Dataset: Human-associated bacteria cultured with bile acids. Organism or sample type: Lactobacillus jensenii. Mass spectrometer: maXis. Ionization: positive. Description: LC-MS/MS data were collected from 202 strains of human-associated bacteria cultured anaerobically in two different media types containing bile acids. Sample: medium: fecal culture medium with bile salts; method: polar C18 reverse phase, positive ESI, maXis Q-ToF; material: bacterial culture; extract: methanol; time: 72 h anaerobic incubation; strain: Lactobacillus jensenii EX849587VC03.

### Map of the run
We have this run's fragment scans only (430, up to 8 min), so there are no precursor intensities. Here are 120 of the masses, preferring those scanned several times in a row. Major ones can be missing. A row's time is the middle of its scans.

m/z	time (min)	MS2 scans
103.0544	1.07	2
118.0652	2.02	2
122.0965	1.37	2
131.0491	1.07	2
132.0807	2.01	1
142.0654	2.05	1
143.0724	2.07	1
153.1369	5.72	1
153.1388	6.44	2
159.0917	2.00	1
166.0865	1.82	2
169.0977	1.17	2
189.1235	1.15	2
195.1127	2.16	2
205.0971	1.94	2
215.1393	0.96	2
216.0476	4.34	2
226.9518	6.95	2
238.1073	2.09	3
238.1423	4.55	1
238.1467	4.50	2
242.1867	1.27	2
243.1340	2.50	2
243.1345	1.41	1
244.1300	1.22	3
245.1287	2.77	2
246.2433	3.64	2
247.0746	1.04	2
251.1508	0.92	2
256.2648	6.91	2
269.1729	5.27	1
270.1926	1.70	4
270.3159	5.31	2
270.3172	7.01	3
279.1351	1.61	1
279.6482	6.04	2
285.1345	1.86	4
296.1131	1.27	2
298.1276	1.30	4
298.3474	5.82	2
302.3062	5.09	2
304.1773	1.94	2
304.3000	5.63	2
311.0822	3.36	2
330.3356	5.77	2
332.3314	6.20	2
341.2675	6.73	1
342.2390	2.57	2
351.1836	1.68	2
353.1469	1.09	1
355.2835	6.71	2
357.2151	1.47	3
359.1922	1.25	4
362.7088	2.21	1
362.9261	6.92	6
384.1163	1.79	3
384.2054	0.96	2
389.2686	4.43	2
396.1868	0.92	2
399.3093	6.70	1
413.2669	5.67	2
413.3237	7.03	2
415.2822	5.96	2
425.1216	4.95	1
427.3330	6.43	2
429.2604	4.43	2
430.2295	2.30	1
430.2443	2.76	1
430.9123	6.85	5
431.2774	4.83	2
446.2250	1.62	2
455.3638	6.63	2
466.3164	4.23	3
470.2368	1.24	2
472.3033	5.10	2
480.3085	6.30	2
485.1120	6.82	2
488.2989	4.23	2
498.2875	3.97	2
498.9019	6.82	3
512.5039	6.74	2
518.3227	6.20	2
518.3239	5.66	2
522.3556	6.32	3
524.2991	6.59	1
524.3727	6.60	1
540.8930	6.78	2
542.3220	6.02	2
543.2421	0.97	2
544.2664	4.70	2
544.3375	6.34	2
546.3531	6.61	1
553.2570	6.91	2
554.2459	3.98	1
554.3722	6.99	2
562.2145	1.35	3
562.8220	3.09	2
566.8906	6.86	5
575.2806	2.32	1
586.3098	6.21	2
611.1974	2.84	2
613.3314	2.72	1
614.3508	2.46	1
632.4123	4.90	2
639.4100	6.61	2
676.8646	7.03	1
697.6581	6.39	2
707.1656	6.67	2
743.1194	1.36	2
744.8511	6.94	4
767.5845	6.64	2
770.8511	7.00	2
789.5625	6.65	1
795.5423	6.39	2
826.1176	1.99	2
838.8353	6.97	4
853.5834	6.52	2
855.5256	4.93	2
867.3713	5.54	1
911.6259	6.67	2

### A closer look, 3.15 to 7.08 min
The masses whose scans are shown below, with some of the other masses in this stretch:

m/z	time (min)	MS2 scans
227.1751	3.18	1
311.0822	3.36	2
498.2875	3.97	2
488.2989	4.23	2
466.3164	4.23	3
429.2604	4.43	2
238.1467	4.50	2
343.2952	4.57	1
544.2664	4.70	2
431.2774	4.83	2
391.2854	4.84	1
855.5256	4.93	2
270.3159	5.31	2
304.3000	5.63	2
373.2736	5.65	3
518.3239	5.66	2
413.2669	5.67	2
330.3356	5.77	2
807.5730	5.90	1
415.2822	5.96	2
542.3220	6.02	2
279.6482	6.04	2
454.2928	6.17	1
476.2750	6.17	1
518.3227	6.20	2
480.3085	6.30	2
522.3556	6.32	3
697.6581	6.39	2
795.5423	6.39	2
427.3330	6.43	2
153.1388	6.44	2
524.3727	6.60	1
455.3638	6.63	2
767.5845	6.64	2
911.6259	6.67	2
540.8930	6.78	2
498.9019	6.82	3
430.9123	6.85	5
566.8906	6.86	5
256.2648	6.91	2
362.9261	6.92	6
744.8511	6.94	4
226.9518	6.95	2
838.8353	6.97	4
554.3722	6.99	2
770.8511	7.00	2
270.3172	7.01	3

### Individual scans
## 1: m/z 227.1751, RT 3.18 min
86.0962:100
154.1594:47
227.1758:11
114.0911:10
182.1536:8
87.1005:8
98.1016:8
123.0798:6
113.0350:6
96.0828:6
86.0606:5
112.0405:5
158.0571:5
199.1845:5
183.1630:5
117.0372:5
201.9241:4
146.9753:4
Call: The ion is C12H23N2O2+. Confidence 0.99. Likely class: Carboxylic acids and derivatives.
Fragment ions:
m/z 227.1758 C12H23N2O2+ precursor
m/z 182.1536 C11H20NO+ loss of CH3NO
m/z 154.1594 C10H20N+ loss of C2H3NO2
m/z 123.0798 C8H11O+ loss of C4H12N2O
m/z 114.0911 C6H12NO+ loss of C6H11NO
m/z 113.0350 C4H5N2O2+ loss of C8H18
m/z 86.0962 C5H12N+ loss of C7H11NO2
m/z 86.0606 C4H8NO+ loss of C8H15NO
Candidates, with the chance of each:
Leucylleucine, CC(C)CC(N)C(=O)NC(CC(C)C)C(=O)O as [M+H-H2O]+: 26%
Cyclo-(Leu-Ile), CCC(C)C1N=C(O)C(CC(C)C)N=C1O as [M+H]+: 6%
Cyclo(L-leucyl-leucyl), CC(C)CC1NC(=O)C(CC(C)C)NC1=O as [M+H]+: 6%
something else: 62%

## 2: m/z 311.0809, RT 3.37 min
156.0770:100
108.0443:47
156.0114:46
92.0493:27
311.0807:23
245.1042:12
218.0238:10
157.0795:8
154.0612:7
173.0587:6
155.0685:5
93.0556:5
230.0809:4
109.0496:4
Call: [M+H]+ of Sulfadimethoxine (C12H14N4O4S); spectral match. COc1cc(NS(=O)(=O)c2ccc(N)cc2)nc(OC)n1 The spectrum does not separate it from Sulfadoxine (COc1ncnc(NS(=O)(=O)c2ccc(N)cc2)c1OC).
Fragment ions:
m/z 311.0807 C12H15N4O4S+ precursor
m/z 245.1042 C12H13N4O2+ loss of H2O2S
m/z 218.0238 C6H8N3O4S+ loss of C6H7N
m/z 156.0770 C6H10N3O2+ loss of C6H5NO2S
m/z 156.0114 C6H6NO2S+ loss of C6H9N3O2
m/z 154.0612 C6H8N3O2+ loss of C6H7NO2S
m/z 108.0443 C6H6NO+
m/z 92.0493 C6H6N+

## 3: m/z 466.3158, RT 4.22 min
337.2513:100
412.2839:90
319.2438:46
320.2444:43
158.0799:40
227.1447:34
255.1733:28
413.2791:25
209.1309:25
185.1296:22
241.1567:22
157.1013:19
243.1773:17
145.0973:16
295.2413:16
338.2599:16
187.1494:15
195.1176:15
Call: The ion is C26H44NO6+. Confidence 1.00.
Fragment ions:
m/z 413.2791 C22H39NO6+•
m/z 412.2839 C26H38NO3+ loss of 3 H2O
m/z 338.2599 C24H34O+•
m/z 337.2513 C24H33O+
m/z 320.2444 C16H34NO5+ loss of C10H10O
m/z 319.2438 C24H31+
m/z 255.1733 C18H23O+
m/z 195.1176 C15H15+
m/z 157.1013 C12H13+

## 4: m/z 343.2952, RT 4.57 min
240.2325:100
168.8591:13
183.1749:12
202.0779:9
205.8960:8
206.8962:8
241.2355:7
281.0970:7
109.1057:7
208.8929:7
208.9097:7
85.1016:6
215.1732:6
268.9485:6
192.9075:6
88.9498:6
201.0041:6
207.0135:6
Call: The ion is C19H39N2O3+. Confidence 1.00. Likely class: Carboxylic acids and derivatives.
Fragment ions:
m/z 240.2325 C15H30NO+ loss of C4H9NO2
m/z 183.1749 C12H23O+ loss of C7H16N2O2
m/z 85.1016 C6H13+

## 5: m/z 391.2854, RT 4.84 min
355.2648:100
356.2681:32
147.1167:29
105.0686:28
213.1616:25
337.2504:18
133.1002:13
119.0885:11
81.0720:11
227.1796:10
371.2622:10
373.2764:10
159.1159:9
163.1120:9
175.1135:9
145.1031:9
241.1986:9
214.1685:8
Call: The ion is C24H39O4+. Confidence 0.99. Likely class: Steroids and steroid derivatives.
Fragment ions:
m/z 355.2648 C24H35O2+ loss of 2 H2O
m/z 227.1796 C17H23+ loss of C7H16O4
m/z 163.1120 C11H15O+
m/z 159.1159 C12H15+
m/z 147.1167 C11H15+
m/z 133.1002 C10H13+

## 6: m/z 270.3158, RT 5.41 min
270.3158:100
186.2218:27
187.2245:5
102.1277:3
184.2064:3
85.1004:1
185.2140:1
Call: The ion is C18H40N+. Confidence 1.00. Likely class: Organonitrogen compounds.
Fragment ions:
m/z 270.3158 C18H40N+ precursor
m/z 186.2218 C12H28N+ loss of C6H12
m/z 184.2064 C12H26N+ loss of C6H14
m/z 102.1277 C6H16N+ loss of C12H24
m/z 85.1004 C6H13+ loss of C12H27N

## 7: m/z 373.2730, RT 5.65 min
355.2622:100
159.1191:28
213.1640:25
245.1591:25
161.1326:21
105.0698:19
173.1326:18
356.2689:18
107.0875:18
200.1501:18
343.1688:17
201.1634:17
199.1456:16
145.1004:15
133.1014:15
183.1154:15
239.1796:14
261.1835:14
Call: The ion is C24H37O3+. Confidence 0.99. Likely class: Steroids and steroid derivatives.
Fragment ions:
m/z 356.2689 C24H36O2+•
m/z 355.2622 C24H35O2+ loss of H2O
m/z 261.1835 C17H25O2+ loss of C7H12O
m/z 239.1796 C18H23+ loss of C6H14O3
m/z 213.1640 C16H21+ loss of C8H16O3
m/z 201.1634 C15H21+ loss of C9H16O3
m/z 173.1326 C13H17+
m/z 161.1326 C12H17+
m/z 145.1004 C11H13+
m/z 133.1014 C10H13+
m/z 105.0698 C8H9+

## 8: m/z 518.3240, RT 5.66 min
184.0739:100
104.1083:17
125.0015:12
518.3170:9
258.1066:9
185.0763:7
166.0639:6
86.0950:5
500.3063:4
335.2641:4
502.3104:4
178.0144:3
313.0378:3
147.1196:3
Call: Fragments are those of a lysophosphatidylcholine. Mass fits LPC 18:3, C26H48NO7P, as [M+H]+.
Fragment ions:
m/z 184.0739 C5H15NO4P+

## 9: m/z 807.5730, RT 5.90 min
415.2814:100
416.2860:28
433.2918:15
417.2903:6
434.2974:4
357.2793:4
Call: The ion is C48H80NaO8+. Confidence 0.97. Likely class: Steroids and steroid derivatives.
Fragment ions:
m/z 433.2918 C24H42NaO5+
m/z 415.2814 C24H40NaO4+

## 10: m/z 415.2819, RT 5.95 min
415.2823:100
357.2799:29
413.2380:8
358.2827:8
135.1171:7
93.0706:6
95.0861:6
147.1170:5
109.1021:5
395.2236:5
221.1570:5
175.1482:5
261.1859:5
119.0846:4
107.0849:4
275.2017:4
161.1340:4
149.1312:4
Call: The ion is C24H40NaO4+. Confidence 1.00. Likely class: Steroids and steroid derivatives.
Fragment ions:
m/z 415.2823 C24H40NaO4+ precursor
m/z 357.2799 C24H37O2+
m/z 275.2017 C18H27O2+ loss of C6H13NaO2
m/z 261.1859 C17H25O2+ loss of C7H15NaO2
m/z 175.1482 C13H19+
m/z 147.1170 C11H15+
m/z 135.1171 C10H15+
m/z 119.0846 C9H11+
m/z 109.1021 C8H13+
m/z 107.0849 C8H11+
m/z 95.0861 C7H11+
m/z 93.0706 C7H9+

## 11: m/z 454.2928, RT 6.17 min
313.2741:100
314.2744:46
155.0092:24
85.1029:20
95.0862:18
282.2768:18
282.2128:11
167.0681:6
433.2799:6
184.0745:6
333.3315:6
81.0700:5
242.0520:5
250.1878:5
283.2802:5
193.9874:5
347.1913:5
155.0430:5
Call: The ion is C21H45NO7P+. Confidence 1.00. Likely class: Glycerophospholipids.
Fragment ions:
m/z 313.2741 C19H37O3+ loss of C2H8NO4P
m/z 95.0862 C7H11+
m/z 81.0700 C6H9+

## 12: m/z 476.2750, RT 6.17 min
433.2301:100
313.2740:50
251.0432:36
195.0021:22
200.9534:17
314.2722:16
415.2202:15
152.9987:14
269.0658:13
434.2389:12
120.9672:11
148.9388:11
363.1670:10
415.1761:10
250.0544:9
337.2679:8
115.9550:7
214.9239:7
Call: Tentatively the lipid LPE 16:0 (C21H44NO7P, [M+Na]+). Confidence 0.64.
Fragment ions:
m/z 433.2301 C19H39NaO7P+ loss of C2H5N
m/z 415.2202 C19H37NaO6P+ loss of C2H7NO
m/z 313.2740 C19H37O3+ loss of C2H7NNaO4P
m/z 195.0021 C3H9NaO6P+

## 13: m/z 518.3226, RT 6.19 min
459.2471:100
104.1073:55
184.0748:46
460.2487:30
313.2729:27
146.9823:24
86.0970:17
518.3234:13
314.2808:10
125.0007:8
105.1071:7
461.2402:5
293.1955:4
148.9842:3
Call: [M+Na]+ of C24H50NO7P. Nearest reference: LPC 16:0; the fit is partial. The spectrum gives chain length, not branching or attachment site.
Fragment ions:
m/z 518.3234 C24H50NNaO7P+ precursor
m/z 459.2471 C21H41NaO7P+ loss of C3H9N
m/z 313.2729 C19H37O3+
m/z 184.0748 C12H10NO+
m/z 146.9823 C2H5NaO4P+
m/z 104.1073 C5H14NO+
m/z 86.0970 C5H12N+

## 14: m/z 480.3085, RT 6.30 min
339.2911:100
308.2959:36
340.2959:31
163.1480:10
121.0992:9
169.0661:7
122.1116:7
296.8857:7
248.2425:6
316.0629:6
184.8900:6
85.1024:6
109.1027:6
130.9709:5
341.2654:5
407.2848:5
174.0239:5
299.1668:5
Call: lysophosphatidylethanolamine; LPE 18:1; C23H46NO7P; [M+H]+.
Fragment ions:
m/z 339.2911 C21H39O3+ loss of C2H8NO4P
m/z 308.2959 C20H38NO+ loss of C3H9O6P
m/z 163.1480 C12H19+

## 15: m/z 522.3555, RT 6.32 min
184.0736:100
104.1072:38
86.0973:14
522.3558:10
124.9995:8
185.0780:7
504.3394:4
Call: [M+H]+ of LPC 18:1, C26H52NO7P (rule-based lipid annotation). Double-bond position and branching are not determined.
Fragment ions:
m/z 522.3558 C26H53NO7P+ precursor
m/z 184.0736 C5H15NO4P+
m/z 124.9995 C2H6O4P+
m/z 104.1072 C5H14NO+
m/z 86.0973 C5H12N+

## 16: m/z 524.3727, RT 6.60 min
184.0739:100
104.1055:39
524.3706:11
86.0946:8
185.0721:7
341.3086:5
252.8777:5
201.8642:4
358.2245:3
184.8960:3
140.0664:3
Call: Lipid: LPC 18:0 (C26H54NO7P, [M+H]+).
Fragment ions:
m/z 524.3706 C26H55NO7P+ precursor
m/z 184.0739 C5H15NO4P+

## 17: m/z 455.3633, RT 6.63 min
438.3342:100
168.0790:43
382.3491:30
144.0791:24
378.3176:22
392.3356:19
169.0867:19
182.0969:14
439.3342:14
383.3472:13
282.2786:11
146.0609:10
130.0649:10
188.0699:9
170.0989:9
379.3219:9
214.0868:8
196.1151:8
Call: Likely formula C29H46N2O2 ([M+H]+, ion C29H47N2O2+). Confidence 0.92.
Fragment ions:
m/z 439.3342 C28H43N2O2+ loss of CH4
m/z 438.3342 C29H44NO2+ loss of NH3
m/z 382.3491 C27H44N+ loss of C2H3NO2
m/z 378.3176 C27H40N+ loss of C2H7NO2
m/z 282.2786 C18H36NO+ loss of C11H11NO
m/z 214.0868 C13H12NO2+
m/z 188.0699 C11H10NO2+
m/z 182.0969 C13H12N+
m/z 146.0609 C9H8NO+
m/z 130.0649 C9H8N+
Candidates for C29H46N2O2 [M+H]+, with the chance of each:
CCCCCCCCCCCCCCCCCC1NC(C(=O)O)Cc2c1[nH]c1ccccc21 (in silico): 20%
something else: 80%

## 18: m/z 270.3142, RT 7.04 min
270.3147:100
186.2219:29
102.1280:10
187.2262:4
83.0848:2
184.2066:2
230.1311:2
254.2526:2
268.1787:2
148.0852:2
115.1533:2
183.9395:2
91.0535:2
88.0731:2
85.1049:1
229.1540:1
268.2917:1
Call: The ion is C18H40N+. Confidence 1.00. Likely class: Organonitrogen compounds.
Fragment ions:
m/z 270.3147 C18H40N+ precursor
m/z 186.2219 C12H28N+ loss of C6H12
m/z 184.2066 C12H26N+ loss of C6H14
m/z 102.1280 C6H16N+ loss of C12H24
m/z 83.0848 C6H11+

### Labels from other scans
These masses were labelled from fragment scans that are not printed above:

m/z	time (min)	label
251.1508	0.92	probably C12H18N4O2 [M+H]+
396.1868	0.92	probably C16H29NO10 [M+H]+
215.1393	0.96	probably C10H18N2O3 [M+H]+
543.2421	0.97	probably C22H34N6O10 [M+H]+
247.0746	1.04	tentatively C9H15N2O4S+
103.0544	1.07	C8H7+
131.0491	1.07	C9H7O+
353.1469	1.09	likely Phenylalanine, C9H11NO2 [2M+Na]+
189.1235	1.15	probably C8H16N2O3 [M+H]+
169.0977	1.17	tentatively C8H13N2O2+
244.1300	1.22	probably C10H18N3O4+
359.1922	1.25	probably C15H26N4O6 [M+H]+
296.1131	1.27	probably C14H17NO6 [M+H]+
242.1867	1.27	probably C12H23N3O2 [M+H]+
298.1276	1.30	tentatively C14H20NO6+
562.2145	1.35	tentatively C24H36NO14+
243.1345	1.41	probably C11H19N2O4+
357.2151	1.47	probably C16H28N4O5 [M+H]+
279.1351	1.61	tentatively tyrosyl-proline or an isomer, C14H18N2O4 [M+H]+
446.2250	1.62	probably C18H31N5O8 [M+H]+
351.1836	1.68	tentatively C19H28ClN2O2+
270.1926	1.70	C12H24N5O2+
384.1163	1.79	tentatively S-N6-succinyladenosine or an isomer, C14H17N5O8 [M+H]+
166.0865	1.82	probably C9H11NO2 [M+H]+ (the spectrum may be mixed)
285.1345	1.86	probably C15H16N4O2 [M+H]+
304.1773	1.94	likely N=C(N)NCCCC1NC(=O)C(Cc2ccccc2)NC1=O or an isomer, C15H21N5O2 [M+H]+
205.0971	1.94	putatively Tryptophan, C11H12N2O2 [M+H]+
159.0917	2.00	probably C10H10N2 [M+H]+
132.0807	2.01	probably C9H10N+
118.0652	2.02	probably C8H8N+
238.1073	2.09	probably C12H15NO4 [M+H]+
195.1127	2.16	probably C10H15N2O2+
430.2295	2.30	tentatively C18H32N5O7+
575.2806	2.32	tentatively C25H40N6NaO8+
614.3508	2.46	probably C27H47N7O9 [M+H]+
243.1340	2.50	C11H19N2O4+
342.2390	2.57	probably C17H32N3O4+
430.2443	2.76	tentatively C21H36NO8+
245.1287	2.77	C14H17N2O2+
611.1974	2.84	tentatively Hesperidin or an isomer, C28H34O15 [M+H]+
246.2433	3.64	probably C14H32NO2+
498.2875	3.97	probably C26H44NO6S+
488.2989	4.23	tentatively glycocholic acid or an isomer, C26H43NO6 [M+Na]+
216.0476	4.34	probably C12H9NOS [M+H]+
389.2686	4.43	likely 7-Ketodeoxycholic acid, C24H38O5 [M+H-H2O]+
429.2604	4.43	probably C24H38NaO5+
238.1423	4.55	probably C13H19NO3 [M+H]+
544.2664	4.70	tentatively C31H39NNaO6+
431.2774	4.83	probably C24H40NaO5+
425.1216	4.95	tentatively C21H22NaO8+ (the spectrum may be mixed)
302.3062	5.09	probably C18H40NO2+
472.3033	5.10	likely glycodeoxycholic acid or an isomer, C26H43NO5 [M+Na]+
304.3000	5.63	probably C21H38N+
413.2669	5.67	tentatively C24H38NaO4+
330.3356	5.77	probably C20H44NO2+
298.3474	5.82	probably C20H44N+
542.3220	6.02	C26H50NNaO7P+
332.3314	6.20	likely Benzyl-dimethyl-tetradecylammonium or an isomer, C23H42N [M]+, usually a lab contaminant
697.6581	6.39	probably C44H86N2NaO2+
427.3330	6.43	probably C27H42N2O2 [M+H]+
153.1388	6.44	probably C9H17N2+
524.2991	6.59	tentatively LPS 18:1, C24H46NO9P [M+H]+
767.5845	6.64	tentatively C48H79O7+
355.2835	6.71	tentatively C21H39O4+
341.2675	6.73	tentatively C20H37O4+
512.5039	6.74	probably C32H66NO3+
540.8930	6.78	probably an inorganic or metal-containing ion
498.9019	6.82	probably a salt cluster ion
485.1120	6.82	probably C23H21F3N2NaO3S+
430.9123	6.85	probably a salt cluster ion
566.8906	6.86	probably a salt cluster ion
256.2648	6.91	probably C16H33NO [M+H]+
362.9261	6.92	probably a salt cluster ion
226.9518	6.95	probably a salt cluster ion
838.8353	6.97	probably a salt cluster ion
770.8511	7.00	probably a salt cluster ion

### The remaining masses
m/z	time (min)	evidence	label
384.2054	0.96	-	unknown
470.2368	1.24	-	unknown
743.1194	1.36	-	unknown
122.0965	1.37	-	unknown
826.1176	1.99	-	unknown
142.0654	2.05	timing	probably [M+H-NH3]+ of the molecule that gives 159.0917 (C10H10N2)
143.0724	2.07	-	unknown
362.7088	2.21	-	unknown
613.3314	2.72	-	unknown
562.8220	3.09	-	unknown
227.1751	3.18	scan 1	C12H23N2O2+
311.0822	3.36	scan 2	putatively Sulfadimethoxine or an isomer, C12H14N4O4S [M+H]+, often an added standard
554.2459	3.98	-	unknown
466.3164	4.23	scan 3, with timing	probably [M+H]+ of the molecule that gives 488.2989 (tentatively glycocholic acid or an isomer)
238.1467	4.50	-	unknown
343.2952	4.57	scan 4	C19H39N2O3+
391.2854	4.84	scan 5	C24H39O4+
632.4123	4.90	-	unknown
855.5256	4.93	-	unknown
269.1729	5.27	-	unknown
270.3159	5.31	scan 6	C18H40N+
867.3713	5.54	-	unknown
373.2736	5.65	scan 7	C24H37O3+
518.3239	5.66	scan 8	LPC 18:3, C26H48NO7P [M+H]+
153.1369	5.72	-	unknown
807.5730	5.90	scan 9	C48H80NaO8+
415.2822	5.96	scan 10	C24H40NaO4+
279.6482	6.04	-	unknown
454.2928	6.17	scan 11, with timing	probably [M+H]+ of the molecule that gives 476.2750 (tentatively LPE 16:0)
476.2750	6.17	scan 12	tentatively LPE 16:0, C21H44NO7P [M+Na]+
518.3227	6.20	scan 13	tentatively LPC 16:0 or an isomer, C24H50NO7P [M+Na]+
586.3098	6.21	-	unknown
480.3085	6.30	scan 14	LPE 18:1, C23H46NO7P [M+H]+
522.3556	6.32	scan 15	LPC 18:1, C26H52NO7P [M+H]+
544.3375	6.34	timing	probably [M+Na]+ of the molecule that gives 522.3556 (LPC 18:1)
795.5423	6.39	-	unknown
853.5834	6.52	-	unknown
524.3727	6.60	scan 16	LPC 18:0, C26H54NO7P [M+H]+
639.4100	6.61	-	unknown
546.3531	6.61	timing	probably [M+Na]+ of the molecule that gives 524.3727 (LPC 18:0)
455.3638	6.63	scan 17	probably C29H46N2O2 [M+H]+
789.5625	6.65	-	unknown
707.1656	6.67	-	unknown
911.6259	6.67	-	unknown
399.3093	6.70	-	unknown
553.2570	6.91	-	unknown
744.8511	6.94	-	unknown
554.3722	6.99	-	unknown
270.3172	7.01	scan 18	C18H40N+
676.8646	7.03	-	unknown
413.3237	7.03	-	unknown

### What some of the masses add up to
- At 2.00 min, 2 masses probably come from one molecule, C10H10N2: 159.0917 [M+H]+ and 142.0654 [M+H-NH3]+.
- At 4.23 min, 2 masses probably come from one molecule, tentatively glycocholic acid or an isomer (C26H43NO6): 488.2989 [M+Na]+ and 466.3164 [M+H]+.
- At 6.17 min, 2 masses probably come from one molecule, tentatively LPE 16:0 (C21H44NO7P): 476.2750 [M+Na]+ and 454.2928 [M+H]+.
- At 6.32 min, 2 masses probably come from one molecule, LPC 18:1 (C26H52NO7P): 522.3556 [M+H]+ and 544.3375 [M+Na]+.
- At 6.60 min, 2 masses probably come from one molecule, LPC 18:0 (C26H54NO7P): 524.3727 [M+H]+ and 546.3531 [M+Na]+.